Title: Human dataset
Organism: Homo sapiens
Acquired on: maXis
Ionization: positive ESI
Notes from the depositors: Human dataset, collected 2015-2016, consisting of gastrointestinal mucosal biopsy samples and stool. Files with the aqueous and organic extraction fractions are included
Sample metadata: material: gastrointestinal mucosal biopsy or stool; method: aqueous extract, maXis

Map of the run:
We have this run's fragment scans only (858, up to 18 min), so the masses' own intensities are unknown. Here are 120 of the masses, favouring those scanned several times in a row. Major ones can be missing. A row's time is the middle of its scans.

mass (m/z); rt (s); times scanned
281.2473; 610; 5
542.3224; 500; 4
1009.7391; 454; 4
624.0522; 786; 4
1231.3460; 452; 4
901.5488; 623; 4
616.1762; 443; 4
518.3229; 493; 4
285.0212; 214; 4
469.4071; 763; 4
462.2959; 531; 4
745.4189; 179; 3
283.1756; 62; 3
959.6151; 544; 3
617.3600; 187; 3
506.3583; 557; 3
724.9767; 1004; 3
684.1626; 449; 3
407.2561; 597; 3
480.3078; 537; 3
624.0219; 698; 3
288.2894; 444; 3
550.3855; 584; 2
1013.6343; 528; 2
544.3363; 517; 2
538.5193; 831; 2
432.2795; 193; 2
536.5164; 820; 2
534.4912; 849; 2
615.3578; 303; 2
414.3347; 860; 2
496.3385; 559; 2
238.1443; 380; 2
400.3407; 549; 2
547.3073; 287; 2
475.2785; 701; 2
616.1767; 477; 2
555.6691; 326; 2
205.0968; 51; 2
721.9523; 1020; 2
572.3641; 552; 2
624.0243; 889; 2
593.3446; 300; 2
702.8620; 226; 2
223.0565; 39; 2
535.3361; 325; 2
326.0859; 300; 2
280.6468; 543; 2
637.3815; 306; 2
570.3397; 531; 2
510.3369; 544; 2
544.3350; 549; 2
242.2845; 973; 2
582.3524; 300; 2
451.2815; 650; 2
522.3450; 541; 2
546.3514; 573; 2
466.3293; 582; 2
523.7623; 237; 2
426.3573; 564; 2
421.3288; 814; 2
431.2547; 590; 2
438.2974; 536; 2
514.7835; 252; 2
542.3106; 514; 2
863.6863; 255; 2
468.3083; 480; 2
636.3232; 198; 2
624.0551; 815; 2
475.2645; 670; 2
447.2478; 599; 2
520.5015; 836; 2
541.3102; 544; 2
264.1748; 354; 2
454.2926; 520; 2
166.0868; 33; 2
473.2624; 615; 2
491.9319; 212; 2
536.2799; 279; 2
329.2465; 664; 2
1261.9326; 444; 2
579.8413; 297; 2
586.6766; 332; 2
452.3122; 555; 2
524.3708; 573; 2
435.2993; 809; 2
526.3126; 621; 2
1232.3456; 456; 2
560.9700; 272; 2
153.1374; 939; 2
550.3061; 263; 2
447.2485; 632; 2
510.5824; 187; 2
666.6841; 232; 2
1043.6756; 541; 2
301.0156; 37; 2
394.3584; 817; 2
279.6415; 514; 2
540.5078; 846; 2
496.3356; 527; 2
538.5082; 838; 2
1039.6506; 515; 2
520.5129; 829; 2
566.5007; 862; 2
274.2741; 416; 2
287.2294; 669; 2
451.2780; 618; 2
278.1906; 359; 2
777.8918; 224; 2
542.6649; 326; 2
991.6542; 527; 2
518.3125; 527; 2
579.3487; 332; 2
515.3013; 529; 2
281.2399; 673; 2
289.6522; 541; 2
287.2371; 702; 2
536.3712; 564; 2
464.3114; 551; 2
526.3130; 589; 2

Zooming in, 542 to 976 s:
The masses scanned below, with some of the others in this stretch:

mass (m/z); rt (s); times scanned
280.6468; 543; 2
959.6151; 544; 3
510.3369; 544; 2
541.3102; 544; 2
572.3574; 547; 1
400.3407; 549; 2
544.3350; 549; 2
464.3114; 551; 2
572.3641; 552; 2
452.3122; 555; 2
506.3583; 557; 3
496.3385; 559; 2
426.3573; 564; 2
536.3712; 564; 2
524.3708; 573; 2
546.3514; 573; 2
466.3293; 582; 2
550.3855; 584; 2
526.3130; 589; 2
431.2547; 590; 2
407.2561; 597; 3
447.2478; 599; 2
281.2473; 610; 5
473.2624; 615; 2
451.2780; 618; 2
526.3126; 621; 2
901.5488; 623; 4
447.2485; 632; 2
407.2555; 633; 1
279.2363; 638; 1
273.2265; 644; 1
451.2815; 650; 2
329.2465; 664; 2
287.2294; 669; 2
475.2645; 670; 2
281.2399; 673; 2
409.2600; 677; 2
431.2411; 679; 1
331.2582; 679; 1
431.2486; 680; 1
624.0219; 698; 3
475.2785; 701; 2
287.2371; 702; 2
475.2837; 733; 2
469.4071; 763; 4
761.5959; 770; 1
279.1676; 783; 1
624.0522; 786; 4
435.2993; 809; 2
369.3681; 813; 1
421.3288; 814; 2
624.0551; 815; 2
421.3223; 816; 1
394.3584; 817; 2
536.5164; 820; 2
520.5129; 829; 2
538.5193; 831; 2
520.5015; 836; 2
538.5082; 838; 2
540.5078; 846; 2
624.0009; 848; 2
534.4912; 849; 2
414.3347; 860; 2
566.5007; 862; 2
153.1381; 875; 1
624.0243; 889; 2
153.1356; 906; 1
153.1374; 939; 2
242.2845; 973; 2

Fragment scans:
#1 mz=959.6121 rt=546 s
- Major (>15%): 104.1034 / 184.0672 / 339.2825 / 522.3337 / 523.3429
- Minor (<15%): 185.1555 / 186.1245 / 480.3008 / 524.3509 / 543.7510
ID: Ion formula probably C46H93N2O14P2+. This scan alone may not settle the call. Much of the strong signal is not assigned to this ion.

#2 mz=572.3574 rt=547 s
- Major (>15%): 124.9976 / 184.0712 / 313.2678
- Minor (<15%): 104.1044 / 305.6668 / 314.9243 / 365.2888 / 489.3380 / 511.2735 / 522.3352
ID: Unassigned.

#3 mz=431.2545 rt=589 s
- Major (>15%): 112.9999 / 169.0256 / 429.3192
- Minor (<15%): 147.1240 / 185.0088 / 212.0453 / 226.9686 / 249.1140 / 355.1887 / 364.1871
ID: Small ions: 147.1240 C5H15N4O+.

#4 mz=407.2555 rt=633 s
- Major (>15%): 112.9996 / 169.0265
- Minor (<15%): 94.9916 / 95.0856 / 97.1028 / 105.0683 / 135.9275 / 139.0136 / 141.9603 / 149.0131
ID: Small ions: 139.0136 C5H3N2O3+, 95.0856 C7H11+.

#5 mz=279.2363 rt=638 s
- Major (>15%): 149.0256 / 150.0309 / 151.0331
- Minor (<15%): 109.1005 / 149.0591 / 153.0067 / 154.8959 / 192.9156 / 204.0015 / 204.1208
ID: Unassigned.

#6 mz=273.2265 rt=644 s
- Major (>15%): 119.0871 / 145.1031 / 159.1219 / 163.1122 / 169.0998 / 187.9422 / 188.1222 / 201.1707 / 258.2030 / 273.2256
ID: Unassigned.

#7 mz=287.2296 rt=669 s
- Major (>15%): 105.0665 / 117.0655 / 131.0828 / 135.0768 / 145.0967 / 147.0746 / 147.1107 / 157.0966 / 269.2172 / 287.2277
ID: Not annotated.

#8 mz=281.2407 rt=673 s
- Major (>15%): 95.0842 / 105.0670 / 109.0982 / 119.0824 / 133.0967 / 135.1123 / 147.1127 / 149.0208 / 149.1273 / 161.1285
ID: Not annotated.

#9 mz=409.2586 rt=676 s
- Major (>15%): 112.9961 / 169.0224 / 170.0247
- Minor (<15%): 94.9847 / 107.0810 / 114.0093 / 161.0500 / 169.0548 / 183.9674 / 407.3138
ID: Small ions: 107.0810 C3H11N2O2+.

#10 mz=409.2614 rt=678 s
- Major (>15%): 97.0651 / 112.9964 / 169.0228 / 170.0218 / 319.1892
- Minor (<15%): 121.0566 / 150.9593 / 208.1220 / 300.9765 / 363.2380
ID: Small ions: 97.0651 C6H9O+.

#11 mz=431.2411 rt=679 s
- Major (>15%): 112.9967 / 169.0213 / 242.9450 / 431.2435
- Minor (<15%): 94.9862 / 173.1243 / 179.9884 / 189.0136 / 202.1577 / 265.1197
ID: Unknown.

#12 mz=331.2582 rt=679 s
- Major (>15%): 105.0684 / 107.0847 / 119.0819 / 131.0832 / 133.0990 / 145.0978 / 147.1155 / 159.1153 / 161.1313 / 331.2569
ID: No confident match or formula.

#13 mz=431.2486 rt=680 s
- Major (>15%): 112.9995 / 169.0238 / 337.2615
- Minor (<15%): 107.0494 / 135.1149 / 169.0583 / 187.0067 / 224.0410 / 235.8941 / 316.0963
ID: Small ions: 169.0238 C6H5N2O4+, 107.0494 C7H7O+.

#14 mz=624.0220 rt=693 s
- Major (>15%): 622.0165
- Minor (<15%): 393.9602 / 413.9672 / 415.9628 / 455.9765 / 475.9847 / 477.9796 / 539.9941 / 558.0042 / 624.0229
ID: Reads as inorganic or metal-containing ion.

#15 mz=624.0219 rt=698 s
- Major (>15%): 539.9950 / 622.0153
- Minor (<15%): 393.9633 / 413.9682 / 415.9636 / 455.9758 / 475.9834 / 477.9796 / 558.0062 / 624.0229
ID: Reads as inorganic or metal-containing ion.

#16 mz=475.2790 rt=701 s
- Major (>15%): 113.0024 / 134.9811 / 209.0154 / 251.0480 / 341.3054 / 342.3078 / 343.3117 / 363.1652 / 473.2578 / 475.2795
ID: Ion C22H45NaO7P+, likely [M+Na]+ of C22H45O7P; structure open.

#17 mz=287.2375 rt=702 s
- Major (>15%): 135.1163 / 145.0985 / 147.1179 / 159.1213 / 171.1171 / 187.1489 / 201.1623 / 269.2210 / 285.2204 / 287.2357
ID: Ion formula probably C20H31O+. Much of the strong signal is not assigned to this ion.

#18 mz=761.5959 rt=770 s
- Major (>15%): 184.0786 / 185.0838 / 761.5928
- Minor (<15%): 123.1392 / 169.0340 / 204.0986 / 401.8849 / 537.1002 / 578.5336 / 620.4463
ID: Ion formula probably C45H82N2O5P+. Much of the strong signal is not assigned to this ion.

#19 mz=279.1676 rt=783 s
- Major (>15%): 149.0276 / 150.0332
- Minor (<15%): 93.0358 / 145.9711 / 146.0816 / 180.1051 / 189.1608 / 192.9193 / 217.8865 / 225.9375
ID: Small ions: 146.0816 C6H12NO3+.

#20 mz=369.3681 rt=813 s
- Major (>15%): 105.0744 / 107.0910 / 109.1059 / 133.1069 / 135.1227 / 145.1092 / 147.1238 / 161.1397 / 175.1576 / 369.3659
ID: Small ions: 161.1397 C6H17N4O+, 147.1238 C5H15N4O+.

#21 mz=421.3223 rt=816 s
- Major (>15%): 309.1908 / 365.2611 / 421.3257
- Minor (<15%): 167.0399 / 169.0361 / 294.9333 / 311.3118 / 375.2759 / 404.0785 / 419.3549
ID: Neutral losses: C4H8 to 365.2611.

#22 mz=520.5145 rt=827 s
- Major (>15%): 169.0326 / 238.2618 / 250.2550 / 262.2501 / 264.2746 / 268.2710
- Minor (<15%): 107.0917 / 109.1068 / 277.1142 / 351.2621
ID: Not annotated.

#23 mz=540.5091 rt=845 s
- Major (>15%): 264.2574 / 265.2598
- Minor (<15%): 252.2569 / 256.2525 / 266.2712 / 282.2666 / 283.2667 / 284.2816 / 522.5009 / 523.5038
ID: Neutral losses: H2O to 522.5009. Tentative formulas, best first: C32H66N3O3+, score 0.09.

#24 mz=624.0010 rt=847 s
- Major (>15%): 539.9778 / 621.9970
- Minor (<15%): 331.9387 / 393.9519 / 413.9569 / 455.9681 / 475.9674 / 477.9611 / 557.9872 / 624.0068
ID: Reads as inorganic or metal-containing ion.

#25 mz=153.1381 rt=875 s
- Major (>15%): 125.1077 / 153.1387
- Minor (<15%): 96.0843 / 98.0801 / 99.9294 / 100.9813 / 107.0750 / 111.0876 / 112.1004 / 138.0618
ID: The ion is C9H17N2+.

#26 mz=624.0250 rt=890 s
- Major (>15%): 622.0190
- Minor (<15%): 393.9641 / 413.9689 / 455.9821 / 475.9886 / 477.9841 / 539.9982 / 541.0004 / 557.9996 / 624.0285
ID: Reads as inorganic or metal-containing ion.

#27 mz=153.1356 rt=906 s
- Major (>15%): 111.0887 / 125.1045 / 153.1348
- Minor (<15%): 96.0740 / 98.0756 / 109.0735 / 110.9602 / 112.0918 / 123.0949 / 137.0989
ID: Neutral losses: C2H4 to 125.1045, C3H6 to 111.0887.

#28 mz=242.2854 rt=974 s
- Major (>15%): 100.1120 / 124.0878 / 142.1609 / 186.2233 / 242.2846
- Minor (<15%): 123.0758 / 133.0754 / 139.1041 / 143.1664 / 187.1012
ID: Ion formula probably C16H36N+. This scan alone may not settle the call.

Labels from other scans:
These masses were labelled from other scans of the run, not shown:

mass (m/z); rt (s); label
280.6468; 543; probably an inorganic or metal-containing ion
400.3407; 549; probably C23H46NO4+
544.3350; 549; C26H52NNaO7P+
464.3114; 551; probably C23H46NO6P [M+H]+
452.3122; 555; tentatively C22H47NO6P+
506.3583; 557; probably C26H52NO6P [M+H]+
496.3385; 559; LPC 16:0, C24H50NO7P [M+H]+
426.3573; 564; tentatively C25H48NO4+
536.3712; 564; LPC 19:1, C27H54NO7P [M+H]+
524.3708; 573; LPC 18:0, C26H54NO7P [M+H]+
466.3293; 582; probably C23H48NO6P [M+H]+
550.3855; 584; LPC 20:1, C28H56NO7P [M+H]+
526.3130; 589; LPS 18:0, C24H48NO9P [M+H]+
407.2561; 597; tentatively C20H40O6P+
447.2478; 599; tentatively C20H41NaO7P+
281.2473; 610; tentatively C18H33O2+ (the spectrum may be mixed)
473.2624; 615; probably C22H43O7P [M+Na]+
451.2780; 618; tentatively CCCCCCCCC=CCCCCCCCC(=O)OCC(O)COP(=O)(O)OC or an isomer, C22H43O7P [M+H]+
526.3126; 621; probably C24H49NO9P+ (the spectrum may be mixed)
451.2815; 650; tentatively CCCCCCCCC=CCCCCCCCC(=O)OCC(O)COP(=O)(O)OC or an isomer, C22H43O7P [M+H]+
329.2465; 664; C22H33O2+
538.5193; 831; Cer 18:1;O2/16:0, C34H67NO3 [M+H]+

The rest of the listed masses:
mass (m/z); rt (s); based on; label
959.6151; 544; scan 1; tentatively C46H93N2O14P2+ (the spectrum may be mixed)
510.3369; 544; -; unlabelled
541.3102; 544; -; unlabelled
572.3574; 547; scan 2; unlabelled
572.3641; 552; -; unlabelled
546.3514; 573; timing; probably [M+Na]+ of the molecule that gives 524.3708 (LPC 18:0)
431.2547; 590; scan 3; unlabelled
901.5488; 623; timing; probably [2M+H]+ of the molecule that gives 451.2780 (tentatively CCCCCCCCC=CCCCCCCCC(=O)OCC(O)COP(=O)(O)OC or an isomer)
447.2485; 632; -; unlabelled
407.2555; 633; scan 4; unlabelled
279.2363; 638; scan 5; unlabelled
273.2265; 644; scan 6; unlabelled
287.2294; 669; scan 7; unlabelled
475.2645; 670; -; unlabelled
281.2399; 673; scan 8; unlabelled
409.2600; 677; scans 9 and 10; unlabelled
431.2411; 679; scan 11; unlabelled
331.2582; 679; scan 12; unlabelled
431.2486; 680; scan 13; unlabelled
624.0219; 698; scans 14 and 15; probably an inorganic or metal-containing ion
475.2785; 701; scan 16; probably C22H45O7P [M+Na]+
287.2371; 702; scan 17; tentatively C20H31O+ (the spectrum may be mixed)
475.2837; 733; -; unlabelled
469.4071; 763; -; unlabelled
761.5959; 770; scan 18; tentatively C45H82N2O5P+ (the spectrum may be mixed)
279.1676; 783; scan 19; unlabelled
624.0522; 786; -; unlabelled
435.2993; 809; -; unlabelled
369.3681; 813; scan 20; unlabelled
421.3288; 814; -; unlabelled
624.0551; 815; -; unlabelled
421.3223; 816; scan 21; unlabelled
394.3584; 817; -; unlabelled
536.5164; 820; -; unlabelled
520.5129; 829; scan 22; unlabelled
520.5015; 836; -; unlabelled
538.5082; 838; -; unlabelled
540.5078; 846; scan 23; unlabelled
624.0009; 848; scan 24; probably an inorganic or metal-containing ion
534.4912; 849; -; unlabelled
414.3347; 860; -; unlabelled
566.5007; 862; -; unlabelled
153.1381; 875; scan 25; probably C9H17N2+
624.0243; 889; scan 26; probably an inorganic or metal-containing ion
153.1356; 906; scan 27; unlabelled
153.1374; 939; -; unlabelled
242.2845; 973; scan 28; tentatively C16H36N+

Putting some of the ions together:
- At 573 s, 2 masses probably come from one molecule, LPC 18:0 (C26H54NO7P): 524.3708 [M+H]+ and 546.3514 [M+Na]+.
- At 618 s, 2 masses probably come from one molecule, tentatively CCCCCCCCC=CCCCCCCCC(=O)OCC(O)COP(=O)(O)OC or an isomer (C22H43O7P): 451.2780 [M+H]+ and 901.5488 [2M+H]+.